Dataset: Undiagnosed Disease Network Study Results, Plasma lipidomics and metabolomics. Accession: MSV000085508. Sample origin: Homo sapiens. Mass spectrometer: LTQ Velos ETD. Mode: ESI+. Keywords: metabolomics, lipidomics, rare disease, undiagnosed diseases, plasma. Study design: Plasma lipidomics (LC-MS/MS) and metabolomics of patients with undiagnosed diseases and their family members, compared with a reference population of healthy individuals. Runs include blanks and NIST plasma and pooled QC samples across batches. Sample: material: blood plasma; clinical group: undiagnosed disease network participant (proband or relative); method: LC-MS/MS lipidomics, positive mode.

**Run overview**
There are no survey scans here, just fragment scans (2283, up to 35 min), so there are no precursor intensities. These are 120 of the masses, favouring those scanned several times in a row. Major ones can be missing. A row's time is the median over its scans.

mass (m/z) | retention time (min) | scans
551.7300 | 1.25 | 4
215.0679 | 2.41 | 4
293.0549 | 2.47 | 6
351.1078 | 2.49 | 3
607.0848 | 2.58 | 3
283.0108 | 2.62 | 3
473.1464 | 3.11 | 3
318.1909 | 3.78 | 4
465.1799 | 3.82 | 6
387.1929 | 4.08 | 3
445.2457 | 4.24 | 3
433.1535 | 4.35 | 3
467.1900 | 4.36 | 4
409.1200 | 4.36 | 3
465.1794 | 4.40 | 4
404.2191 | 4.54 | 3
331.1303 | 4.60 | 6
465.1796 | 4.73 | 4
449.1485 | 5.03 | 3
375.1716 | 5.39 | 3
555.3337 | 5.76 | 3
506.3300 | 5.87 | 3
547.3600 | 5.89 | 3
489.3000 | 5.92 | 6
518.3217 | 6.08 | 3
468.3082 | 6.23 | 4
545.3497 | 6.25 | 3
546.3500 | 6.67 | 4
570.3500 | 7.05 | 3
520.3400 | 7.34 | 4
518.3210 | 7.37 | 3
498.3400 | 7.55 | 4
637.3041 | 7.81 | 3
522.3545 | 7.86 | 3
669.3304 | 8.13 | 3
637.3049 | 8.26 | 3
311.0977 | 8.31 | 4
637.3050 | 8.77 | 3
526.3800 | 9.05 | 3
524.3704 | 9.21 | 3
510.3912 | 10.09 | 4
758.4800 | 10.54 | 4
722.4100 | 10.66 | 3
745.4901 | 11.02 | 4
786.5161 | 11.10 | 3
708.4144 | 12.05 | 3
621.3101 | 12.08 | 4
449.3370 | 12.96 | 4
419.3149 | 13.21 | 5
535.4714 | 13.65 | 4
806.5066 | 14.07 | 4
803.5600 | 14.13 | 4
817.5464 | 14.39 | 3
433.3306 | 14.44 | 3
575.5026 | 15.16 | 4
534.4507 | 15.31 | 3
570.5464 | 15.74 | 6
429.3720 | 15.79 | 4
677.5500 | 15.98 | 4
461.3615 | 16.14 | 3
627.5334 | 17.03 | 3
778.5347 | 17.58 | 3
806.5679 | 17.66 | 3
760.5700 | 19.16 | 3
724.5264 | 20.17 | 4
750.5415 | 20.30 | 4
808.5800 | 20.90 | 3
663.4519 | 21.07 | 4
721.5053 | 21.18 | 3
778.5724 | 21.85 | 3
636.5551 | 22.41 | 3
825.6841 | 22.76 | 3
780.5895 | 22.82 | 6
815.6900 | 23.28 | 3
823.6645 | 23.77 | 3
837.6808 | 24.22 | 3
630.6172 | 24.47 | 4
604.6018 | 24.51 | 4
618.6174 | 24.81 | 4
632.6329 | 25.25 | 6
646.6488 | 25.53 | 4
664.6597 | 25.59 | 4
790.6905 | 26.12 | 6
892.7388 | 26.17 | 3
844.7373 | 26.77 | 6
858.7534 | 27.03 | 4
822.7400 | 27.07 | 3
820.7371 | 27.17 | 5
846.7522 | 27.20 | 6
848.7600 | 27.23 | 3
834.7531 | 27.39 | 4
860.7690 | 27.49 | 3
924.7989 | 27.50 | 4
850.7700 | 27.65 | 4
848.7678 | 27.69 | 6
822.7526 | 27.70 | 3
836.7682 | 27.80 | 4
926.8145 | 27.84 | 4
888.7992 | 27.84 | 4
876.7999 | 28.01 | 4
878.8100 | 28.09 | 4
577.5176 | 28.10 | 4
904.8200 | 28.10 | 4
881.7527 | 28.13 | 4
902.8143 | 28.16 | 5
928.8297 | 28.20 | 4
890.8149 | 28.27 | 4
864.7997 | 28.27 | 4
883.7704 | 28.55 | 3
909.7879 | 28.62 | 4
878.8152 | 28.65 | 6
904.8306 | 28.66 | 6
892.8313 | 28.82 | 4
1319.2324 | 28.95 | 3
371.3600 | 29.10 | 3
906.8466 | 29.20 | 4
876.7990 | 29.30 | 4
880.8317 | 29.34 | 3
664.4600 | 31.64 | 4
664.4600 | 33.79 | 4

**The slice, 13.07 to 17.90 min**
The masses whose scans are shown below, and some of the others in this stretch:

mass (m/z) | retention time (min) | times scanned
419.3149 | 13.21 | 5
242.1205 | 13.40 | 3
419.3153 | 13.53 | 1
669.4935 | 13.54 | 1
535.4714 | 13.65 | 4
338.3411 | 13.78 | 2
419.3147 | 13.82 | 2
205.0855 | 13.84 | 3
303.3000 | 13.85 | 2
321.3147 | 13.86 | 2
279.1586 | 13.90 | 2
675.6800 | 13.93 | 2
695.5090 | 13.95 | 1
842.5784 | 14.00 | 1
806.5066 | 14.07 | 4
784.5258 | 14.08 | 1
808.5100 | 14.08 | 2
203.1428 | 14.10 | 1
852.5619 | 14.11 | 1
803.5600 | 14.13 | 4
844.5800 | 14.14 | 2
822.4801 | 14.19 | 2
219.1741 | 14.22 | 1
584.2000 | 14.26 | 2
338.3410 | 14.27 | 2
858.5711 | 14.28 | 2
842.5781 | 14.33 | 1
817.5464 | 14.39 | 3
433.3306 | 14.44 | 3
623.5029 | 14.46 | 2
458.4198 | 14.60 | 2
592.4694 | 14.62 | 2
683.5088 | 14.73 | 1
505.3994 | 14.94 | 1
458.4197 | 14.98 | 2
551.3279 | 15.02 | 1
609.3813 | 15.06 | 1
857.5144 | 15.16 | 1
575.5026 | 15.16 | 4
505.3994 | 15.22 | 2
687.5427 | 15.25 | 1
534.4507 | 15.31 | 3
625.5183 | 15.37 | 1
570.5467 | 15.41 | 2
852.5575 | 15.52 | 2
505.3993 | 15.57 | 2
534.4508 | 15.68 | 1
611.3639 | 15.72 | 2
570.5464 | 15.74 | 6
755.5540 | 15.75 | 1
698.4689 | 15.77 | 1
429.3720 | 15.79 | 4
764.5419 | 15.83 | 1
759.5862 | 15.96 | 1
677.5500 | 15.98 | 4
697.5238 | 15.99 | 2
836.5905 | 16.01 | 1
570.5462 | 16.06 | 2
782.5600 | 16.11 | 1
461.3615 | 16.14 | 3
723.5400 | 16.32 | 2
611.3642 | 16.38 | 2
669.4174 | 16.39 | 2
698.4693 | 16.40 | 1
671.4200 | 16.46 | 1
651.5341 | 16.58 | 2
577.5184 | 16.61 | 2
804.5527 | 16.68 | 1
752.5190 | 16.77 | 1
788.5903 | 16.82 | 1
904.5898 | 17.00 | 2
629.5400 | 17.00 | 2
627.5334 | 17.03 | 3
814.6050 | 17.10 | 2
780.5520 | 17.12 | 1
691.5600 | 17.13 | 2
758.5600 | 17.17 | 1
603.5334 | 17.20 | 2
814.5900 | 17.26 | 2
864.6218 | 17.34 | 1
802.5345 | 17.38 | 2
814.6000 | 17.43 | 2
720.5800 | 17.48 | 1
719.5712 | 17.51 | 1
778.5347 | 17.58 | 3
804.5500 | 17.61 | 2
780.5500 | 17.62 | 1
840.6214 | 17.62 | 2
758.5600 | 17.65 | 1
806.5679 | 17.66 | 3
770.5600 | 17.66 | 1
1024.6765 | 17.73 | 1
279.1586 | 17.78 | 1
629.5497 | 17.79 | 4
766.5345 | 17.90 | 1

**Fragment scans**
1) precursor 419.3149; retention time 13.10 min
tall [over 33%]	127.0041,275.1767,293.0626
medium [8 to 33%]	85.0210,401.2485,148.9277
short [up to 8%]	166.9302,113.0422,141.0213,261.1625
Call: The ion is C26H43O4+. A better scan would help confirm this. Much of the strong signal is not assigned to this ion.

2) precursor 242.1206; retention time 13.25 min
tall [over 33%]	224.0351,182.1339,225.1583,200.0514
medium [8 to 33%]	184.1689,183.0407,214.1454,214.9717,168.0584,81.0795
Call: Tentative composition C12H20NO2S+. A better scan would help confirm this. Much of the strong signal is not assigned to this ion.

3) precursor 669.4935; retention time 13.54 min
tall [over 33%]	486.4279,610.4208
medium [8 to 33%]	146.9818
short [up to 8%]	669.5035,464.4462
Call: Tentatively the lipid SM 30:1;O2 (C35H71N2O6P, [M+Na]+).
Peaks:
- 610.4208 C32H62NNaO6P+ (loss of C3H9N)
- 486.4279 C30H57NNaO2+
- 146.9818 C2H5NaO4P+

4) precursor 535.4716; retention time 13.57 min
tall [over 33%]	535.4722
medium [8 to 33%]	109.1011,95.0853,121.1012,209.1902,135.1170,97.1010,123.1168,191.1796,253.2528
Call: The ion is C34H63O4+. Class: Glycerolipids.
Peaks:
- 535.4722 C34H63O4+ (precursor)
- 253.2528 C17H33O+
- 209.1902 C14H25O+
- 191.1796 C14H23+
- 135.1170 C10H15+
- 123.1168 C9H15+
- 121.1012 C9H13+
- 109.1011 C8H13+
- 97.1010 C7H13+
- 95.0853 C7H11+

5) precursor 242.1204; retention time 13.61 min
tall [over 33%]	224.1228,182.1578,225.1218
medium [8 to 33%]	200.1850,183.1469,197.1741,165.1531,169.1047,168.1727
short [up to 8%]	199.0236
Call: Tentative composition C12H20NO2S+. A better scan would help confirm this. Much of the strong signal is not assigned to this ion.

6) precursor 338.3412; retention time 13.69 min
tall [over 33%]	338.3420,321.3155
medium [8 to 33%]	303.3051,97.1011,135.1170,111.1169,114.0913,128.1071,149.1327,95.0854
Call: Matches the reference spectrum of FA 22:1 amide: C22H43NO, ion [M+H]+. Compound class: fatty acid amide.
Peaks:
- 338.3420 C22H44NO+ (precursor)
- 321.3155 C22H41O+ (loss of NH3)
- 303.3051 C22H39+ (loss of H2O + NH3)
- 149.1327 C11H17+
- 135.1170 C10H15+
- 128.1071 C7H14NO+
- 114.0913 C6H12NO+
- 111.1169 C8H15+
- 97.1011 C7H13+

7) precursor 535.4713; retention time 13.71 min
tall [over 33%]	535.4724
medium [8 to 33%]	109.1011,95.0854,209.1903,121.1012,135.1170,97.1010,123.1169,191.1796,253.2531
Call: The ion is C34H63O4+. Class: Glycerolipids.
Peaks:
- 535.4724 C34H63O4+ (precursor)
- 253.2531 C17H33O+
- 209.1903 C14H25O+
- 191.1796 C14H23+
- 135.1170 C10H15+
- 123.1169 C9H15+
- 121.1012 C9H13+
- 109.1011 C8H13+
- 97.1010 C7H13+
- 95.0854 C7H11+

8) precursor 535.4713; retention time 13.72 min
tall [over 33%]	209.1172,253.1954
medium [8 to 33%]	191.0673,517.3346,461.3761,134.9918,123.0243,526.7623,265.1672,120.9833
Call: Tentative composition C34H63O4+.

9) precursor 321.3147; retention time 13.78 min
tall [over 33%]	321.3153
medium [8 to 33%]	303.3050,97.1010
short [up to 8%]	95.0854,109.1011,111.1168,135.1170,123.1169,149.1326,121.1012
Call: Elutes with scan 6, and together they fit one molecule, C22H43NO, as [M+H]+ there and [M+H-NH3]+ here. The ion is then C22H41O+.
Peaks:
- 321.3153 C22H41O+ (precursor)
- 303.3050 C22H39+ (loss of H2O)
- 149.1326 C11H17+
- 135.1170 C10H15+
- 123.1169 C9H15+
- 121.1012 C9H13+
- 111.1168 C8H15+
- 109.1011 C8H13+
- 97.1010 C7H13+
- 95.0854 C7H11+

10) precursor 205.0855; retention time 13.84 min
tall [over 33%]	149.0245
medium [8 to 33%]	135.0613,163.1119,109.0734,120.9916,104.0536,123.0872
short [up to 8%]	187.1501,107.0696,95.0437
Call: The ion is C12H13O3+. Possibly formed in the source.

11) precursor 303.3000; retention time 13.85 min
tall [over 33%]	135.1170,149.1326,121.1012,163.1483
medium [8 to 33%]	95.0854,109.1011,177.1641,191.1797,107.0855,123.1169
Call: By mass alone: 95.0854 C7H11+. Ranked ion formulas (unconfirmed): C17H39N2O2+, score 0.22. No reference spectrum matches.

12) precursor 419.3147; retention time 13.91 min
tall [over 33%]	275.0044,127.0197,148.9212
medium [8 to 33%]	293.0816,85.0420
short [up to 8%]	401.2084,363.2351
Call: The ion is C26H43O4+. A better scan would help confirm this. Much of the strong signal is not assigned to this ion.

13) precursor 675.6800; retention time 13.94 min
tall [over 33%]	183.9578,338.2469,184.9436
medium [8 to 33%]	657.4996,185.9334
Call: Reads as inorganic or metal-containing ion.

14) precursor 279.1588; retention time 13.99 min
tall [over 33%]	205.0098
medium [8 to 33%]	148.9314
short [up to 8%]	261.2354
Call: Tentative composition C16H23O4+. Much of the strong signal is not assigned to this ion.

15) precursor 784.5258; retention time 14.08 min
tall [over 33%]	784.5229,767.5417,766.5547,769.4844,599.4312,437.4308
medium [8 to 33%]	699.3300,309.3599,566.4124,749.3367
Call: Tentative composition C48H70N3O6+. Another ion of the same compound would help confirm this.

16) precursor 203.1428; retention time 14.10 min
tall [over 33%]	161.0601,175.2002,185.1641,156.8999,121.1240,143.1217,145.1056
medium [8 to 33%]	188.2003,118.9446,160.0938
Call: Tentative composition C14H19O+. Possibly formed in the source. Much of the strong signal is not assigned to this ion.

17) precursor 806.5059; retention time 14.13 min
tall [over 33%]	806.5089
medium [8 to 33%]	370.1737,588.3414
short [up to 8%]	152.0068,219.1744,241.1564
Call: [M+Na]+ of C48H69N3O6; a weak lead is CC(C)Cc1cc(Cn2c(=O)n(Cc3cc(CC(C)C)c(O)c(C(C)(C)C)c3)c(=O)n(Cc3cc(CC(C)C)c(O)c(C(C)(C)C)c3)c2=O)cc(C(C)(C)C)c1O or something close to it. Class: Benzene and substituted derivatives.
Peaks:
- 806.5089 C48H69N3NaO6+ (precursor)
- 370.1737 C18H25N3NaO4+
- 241.1564 C15H22NaO+
- 219.1744 C15H23O+
- 152.0068 C3H3N3NaO3+

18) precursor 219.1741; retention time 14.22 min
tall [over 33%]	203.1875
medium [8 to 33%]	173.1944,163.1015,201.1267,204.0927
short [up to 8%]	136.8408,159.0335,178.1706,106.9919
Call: Tentative composition C15H23O+. A better scan would help confirm this. Much of the strong signal is not assigned to this ion.

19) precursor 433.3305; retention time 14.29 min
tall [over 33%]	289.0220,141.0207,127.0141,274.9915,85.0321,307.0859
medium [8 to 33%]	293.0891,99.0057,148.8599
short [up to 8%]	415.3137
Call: Tentative composition C27H45O4+. A better scan would help confirm this. Much of the strong signal is not assigned to this ion.

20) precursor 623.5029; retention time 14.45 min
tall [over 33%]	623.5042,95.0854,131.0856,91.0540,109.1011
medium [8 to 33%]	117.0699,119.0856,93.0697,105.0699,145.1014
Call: Likely formula C41H68O5 ([M+H-H2O]+, ion C41H67O4+). Class: Glycerolipids.
Peaks:
- 623.5042 C41H67O4+ (precursor)
- 145.1014 C11H13+
- 131.0856 C10H11+
- 119.0856 C9H11+
- 117.0699 C9H9+
- 109.1011 C8H13+
- 105.0699 C8H9+
- 95.0854 C7H11+
- 93.0697 C7H9+
- 91.0540 C7H7+

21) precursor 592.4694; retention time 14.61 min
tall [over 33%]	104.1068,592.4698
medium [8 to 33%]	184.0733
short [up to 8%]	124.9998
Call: [M+H]+ of LPC O-24:1, C32H66NO6P.
Peaks:
- 592.4698 C32H67NO6P+ (precursor)
- 184.0733 C5H15NO4P+
- 104.1068 C5H14NO+

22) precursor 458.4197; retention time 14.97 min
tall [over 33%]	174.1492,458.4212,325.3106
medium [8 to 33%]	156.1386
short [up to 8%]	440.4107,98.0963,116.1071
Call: Likely formula C27H55NO4 ([M+H]+, ion C27H56NO4+). Class: Fatty Acyls.
Peaks:
- 458.4212 C27H56NO4+ (precursor)
- 440.4107 C27H54NO3+ (loss of H2O)
- 325.3106 C21H41O2+
- 174.1492 C9H20NO2+
- 156.1386 C9H18NO+
Possible structures for C27H55NO4 [M+H]+ (probability):
- CCCCCCCCCCCCCCCCCC(=O)OC(C)CN(CC(C)O)CC(C)O (in silico) (0.10)
- not listed (0.90)

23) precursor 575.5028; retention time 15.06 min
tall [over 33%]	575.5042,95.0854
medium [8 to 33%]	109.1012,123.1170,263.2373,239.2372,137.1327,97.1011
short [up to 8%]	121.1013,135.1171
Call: The ion is C37H67O4+. Class: Glycerolipids.
Peaks:
- 575.5042 C37H67O4+ (precursor)
- 263.2373 C18H31O+
- 239.2372 C16H31O+
- 137.1327 C10H17+
- 135.1171 C10H15+
- 123.1170 C9H15+
- 121.1013 C9H13+
- 109.1012 C8H13+
- 97.1011 C7H13+
- 95.0854 C7H11+

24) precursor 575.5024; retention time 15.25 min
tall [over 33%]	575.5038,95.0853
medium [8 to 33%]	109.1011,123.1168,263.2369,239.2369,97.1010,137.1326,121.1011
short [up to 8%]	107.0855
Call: The ion is C37H67O4+. Class: Glycerolipids.
Peaks:
- 575.5038 C37H67O4+ (precursor)
- 263.2369 C18H31O+
- 239.2369 C16H31O+
- 137.1326 C10H17+
- 123.1168 C9H15+
- 121.1011 C9H13+
- 109.1011 C8H13+
- 107.0855 C8H11+
- 97.1010 C7H13+
- 95.0853 C7H11+

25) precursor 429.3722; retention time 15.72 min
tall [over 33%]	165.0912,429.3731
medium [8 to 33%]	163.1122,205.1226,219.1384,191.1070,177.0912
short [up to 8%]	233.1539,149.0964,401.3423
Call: The ion is C29H49O2+. Class: Prenol lipids.
Peaks:
- 429.3731 C29H49O2+ (precursor)
- 401.3423 C27H45O2+ (loss of C2H4)
- 233.1539 C15H21O2+
- 219.1384 C14H19O2+
- 205.1226 C13H17O2+
- 191.1070 C12H15O2+
- 177.0912 C11H13O2+
- 165.0912 C10H13O2+
- 163.1122 C11H15O+
- 149.0964 C10H13O+

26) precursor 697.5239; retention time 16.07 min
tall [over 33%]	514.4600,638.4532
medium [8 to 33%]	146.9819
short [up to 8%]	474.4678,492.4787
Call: [M+Na]+ of SM 32:1;O2, C37H75N2O6P.
Peaks:
- 638.4532 C34H66NNaO6P+ (loss of C3H9N)
- 146.9819 C2H5NaO4P+

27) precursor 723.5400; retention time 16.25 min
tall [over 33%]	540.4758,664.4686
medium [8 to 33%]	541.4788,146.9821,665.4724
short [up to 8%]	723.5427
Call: [M+Na]+ of SM 34:2;O2, C39H77N2O6P.
Peaks:
- 723.5427 C39H77N2NaO6P+ (precursor)
- 664.4686 C36H68NNaO6P+ (loss of C3H9N)
- 146.9821 C2H5NaO4P+

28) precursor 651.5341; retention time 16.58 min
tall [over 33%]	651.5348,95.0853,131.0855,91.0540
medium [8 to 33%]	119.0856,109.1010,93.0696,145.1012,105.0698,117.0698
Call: Likely formula C43H72O5 ([M+H-H2O]+, ion C43H71O4+). Class: Glycerolipids.
Peaks:
- 651.5348 C43H71O4+ (precursor)
- 145.1012 C11H13+
- 131.0855 C10H11+
- 119.0856 C9H11+
- 117.0698 C9H9+
- 109.1010 C8H13+
- 105.0698 C8H9+
- 95.0853 C7H11+
- 93.0696 C7H9+
- 91.0540 C7H7+

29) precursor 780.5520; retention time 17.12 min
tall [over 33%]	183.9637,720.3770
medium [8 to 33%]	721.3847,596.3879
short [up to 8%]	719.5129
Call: Likely the lipid PC 36:5 (C44H78NO8P, [M+H]+).
Peaks:
- 183.9637 C2H3NO7P+

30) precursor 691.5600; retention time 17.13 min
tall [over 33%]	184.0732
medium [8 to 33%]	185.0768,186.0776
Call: Reads as inorganic or metal-containing ion. A better scan would help confirm this.

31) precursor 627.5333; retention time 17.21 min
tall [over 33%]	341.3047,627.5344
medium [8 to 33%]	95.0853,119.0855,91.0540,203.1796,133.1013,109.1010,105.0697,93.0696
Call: Tentative composition C41H71O4+.
Peaks:
- 627.5344 C41H71O4+ (precursor)
- 341.3047 C21H41O3+
- 203.1796 C15H23+
- 133.1013 C10H13+
- 119.0855 C9H11+
- 109.1010 C8H13+
- 105.0697 C8H9+
- 95.0853 C7H11+
- 93.0696 C7H9+
- 91.0540 C7H7+

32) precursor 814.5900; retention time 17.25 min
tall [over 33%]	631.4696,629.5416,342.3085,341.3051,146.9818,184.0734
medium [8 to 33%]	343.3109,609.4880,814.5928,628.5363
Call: Formula: undetermined. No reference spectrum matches.

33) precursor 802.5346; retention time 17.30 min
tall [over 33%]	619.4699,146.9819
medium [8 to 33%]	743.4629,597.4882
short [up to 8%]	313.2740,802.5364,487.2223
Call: Likely formula C44H78NO8P ([M+Na]+, ion C44H78NNaO8P+). Class: Glycerophospholipids.
Peaks:
- 802.5364 C44H78NNaO8P+ (precursor)
- 743.4629 C41H69NaO8P+ (loss of C3H9N)
- 597.4882 C39H65O4+
- 487.2223 C25H37NaO6P+
- 313.2740 C19H37O3+
- 146.9819 C2H5NaO4P+

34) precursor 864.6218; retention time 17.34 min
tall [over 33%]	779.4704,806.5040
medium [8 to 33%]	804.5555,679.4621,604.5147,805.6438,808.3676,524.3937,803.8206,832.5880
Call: Tentative composition C46H90NO11S+. A better scan would help confirm this. Much of the strong signal is not assigned to this ion.

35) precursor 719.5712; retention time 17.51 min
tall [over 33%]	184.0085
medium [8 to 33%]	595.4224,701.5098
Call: Tentative composition C39H80N2O7P+. A better scan would help confirm this.

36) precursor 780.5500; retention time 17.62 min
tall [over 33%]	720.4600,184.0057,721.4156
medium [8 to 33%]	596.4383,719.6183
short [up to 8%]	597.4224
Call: Tentative composition C44H79NO8P+. Much of the strong signal is not assigned to this ion.

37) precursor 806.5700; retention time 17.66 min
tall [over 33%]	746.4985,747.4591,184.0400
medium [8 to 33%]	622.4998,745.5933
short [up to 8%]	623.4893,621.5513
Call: Tentative composition C46H81NO8P+. A better scan would help confirm this. Much of the strong signal is not assigned to this ion.

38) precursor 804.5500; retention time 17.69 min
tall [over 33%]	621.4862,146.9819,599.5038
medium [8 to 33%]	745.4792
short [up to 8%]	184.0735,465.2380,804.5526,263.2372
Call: Likely formula C44H80NO8P ([M+Na]+, ion C44H80NNaO8P+). Class: Glycerophospholipids.
Peaks:
- 804.5526 C44H80NNaO8P+ (precursor)
- 745.4792 C41H71NaO8P+ (loss of C3H9N)
- 599.5038 C39H67O4+
- 146.9819 C2H5NaO4P+

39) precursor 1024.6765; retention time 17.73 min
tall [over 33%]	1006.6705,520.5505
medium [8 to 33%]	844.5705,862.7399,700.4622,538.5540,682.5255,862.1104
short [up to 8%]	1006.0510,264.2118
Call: Tentative composition C52H98NO18+. A better scan would help confirm this.
Peaks:
- 1006.6705 C52H96NO17+ (loss of H2O)
- 844.5705 C49H80O11+•
- 700.4622 C37H66NO11+
- 682.5255 C39H72NO8+

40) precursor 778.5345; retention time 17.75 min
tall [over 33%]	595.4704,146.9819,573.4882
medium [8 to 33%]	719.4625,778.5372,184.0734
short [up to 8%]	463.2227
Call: Tentative composition C42H78NNaO8P+. Class: Glycerophospholipids.
Peaks:
- 778.5372 C42H78NNaO8P+ (precursor)
- 719.4625 C39H69NaO8P+ (loss of C3H9N)
- 573.4882 C37H65O4+
- 463.2227 C23H37NaO6P+
- 146.9819 C2H5NaO4P+

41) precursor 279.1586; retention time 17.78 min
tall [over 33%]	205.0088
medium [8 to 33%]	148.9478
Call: Tentative composition C16H23O4+. Much of the strong signal is not assigned to this ion.

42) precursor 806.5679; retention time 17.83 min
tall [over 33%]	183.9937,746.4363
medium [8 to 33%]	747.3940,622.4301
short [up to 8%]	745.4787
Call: Likely formula C46H80NO8P ([M+H]+, ion C46H81NO8P+). Class: Glycerophospholipids. A better scan would help confirm this.

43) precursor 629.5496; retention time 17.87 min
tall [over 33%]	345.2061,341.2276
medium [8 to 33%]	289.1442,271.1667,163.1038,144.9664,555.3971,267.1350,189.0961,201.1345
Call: Tentative composition C41H73O4+.

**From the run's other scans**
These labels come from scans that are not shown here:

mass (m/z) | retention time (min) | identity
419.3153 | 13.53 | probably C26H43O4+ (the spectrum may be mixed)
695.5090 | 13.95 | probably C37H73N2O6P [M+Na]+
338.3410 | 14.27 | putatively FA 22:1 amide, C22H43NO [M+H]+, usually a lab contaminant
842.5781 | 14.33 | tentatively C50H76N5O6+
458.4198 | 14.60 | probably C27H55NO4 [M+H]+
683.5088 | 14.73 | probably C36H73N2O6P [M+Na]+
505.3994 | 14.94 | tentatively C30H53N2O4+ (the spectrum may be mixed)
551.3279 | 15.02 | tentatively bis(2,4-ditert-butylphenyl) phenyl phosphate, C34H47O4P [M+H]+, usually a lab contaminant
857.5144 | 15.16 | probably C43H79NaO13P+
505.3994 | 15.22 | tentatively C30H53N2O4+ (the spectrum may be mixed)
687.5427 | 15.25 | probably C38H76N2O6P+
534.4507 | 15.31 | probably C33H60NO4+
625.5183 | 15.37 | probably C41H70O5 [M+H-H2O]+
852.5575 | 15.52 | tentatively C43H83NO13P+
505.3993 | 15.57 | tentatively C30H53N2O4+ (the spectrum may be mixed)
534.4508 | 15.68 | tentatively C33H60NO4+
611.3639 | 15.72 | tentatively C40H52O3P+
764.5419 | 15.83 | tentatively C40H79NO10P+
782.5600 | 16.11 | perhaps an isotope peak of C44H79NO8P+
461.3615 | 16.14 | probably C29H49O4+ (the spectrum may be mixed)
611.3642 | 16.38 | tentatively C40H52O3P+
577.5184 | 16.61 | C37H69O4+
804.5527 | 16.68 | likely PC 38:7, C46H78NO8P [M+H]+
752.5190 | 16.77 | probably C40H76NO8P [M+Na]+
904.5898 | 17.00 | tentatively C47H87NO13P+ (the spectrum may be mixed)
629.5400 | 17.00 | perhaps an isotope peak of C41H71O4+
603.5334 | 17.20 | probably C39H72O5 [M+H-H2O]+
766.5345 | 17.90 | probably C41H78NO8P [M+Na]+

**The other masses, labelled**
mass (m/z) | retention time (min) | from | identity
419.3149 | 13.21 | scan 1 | probably C26H43O4+ (the spectrum may be mixed)
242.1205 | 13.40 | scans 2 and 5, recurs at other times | tentatively C12H20NO2S+ (the spectrum may be mixed) (perhaps background, or a peak's tail)
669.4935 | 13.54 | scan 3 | tentatively SM 30:1;O2, C35H71N2O6P [M+Na]+
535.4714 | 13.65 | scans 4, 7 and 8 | C34H63O4+
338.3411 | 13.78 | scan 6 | putatively FA 22:1 amide, C22H43NO [M+H]+, usually a lab contaminant
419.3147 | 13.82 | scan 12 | probably C26H43O4+ (the spectrum may be mixed)
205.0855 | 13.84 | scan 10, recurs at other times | probably C12H13O3+ (perhaps background, or a peak's tail)
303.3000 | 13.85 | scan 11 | unknown
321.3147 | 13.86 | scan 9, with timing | probably [M+H-NH3]+ of the molecule that gives 338.3411 (putatively FA 22:1 amide), usually a lab contaminant
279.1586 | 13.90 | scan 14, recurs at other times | tentatively C16H23O4+ (the spectrum may be mixed) (perhaps background, or a peak's tail)
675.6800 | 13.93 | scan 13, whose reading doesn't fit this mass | unknown
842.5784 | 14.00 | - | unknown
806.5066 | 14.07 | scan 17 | tentatively CC(C)Cc1cc(Cn2c(=O)n(Cc3cc(CC(C)C)c(O)c(C(C)(C)C)c3)c(=O)n(Cc3cc(CC(C)C)c(O)c(C(C)(C)C)c3)c2=O)cc(C(C)(C)C)c1O or an isomer, C48H69N3O6 [M+Na]+, usually a lab contaminant
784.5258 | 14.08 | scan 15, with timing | probably [M+H]+ of the molecule that gives 806.5066 (C48H69N3O6), usually a lab contaminant
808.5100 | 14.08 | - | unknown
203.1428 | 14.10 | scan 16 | tentatively C14H19O+ (the spectrum may be mixed)
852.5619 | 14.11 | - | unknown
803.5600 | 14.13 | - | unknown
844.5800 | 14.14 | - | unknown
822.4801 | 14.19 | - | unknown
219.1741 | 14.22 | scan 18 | tentatively C15H23O+ (the spectrum may be mixed)
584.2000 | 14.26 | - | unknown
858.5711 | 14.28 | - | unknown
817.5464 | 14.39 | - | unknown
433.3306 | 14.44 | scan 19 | tentatively C27H45O4+ (the spectrum may be mixed)
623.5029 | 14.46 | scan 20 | probably C41H68O5 [M+H-H2O]+
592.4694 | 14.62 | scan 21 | LPC O-24:1, C32H66NO6P [M+H]+
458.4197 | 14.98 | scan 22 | probably C27H55NO4 [M+H]+
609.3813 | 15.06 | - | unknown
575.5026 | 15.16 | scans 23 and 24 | C37H67O4+
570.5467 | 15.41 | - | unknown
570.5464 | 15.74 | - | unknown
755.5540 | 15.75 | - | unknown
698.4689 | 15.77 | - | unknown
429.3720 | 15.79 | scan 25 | C29H49O2+
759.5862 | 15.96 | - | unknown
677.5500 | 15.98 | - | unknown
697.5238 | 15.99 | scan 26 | SM 32:1;O2, C37H75N2O6P [M+Na]+
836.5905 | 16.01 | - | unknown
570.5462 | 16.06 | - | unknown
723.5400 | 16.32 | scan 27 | SM 34:2;O2, C39H77N2O6P [M+Na]+
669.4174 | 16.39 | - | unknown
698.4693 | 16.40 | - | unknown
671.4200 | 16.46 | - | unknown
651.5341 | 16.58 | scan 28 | probably C43H72O5 [M+H-H2O]+
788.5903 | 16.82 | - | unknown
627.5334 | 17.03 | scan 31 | tentatively C41H71O4+
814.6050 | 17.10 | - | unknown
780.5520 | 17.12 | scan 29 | likely PC 36:5, C44H78NO8P [M+H]+
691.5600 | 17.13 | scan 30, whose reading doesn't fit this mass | unknown
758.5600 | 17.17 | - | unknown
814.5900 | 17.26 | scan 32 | unknown
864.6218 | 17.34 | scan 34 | tentatively C46H90NO11S+ (the spectrum may be mixed)
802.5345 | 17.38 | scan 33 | probably C44H78NO8P [M+Na]+
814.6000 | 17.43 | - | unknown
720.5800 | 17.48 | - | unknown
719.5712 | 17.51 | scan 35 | tentatively C39H80N2O7P+
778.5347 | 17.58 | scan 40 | tentatively C42H78NNaO8P+
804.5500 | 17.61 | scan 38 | probably C44H80NO8P [M+Na]+
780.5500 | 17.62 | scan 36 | tentatively C44H79NO8P+ (the spectrum may be mixed)
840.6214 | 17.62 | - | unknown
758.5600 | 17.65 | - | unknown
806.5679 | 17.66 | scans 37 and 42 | probably C46H80NO8P [M+H]+
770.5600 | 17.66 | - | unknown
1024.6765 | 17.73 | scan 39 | tentatively C52H98NO18+
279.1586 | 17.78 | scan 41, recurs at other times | tentatively C16H23O4+ (the spectrum may be mixed) (perhaps background, or a peak's tail)
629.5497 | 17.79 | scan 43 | tentatively C41H73O4+

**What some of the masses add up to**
- At 13.78 min, 2 masses probably come from one molecule, putatively FA 22:1 amide (C22H43NO), usually a lab contaminant: 338.3411 [M+H]+ and 321.3147 [M+H-NH3]+.
- At 14.07 min, 2 masses probably come from one molecule, tentatively CC(C)Cc1cc(Cn2c(=O)n(Cc3cc(CC(C)C)c(O)c(C(C)(C)C)c3)c(=O)n(Cc3cc(CC(C)C)c(O)c(C(C)(C)C)c3)c2=O)cc(C(C)(C)C)c1O or an isomer (C48H69N3O6), usually a lab contaminant: 806.5066 [M+Na]+ and 784.5258 [M+H]+.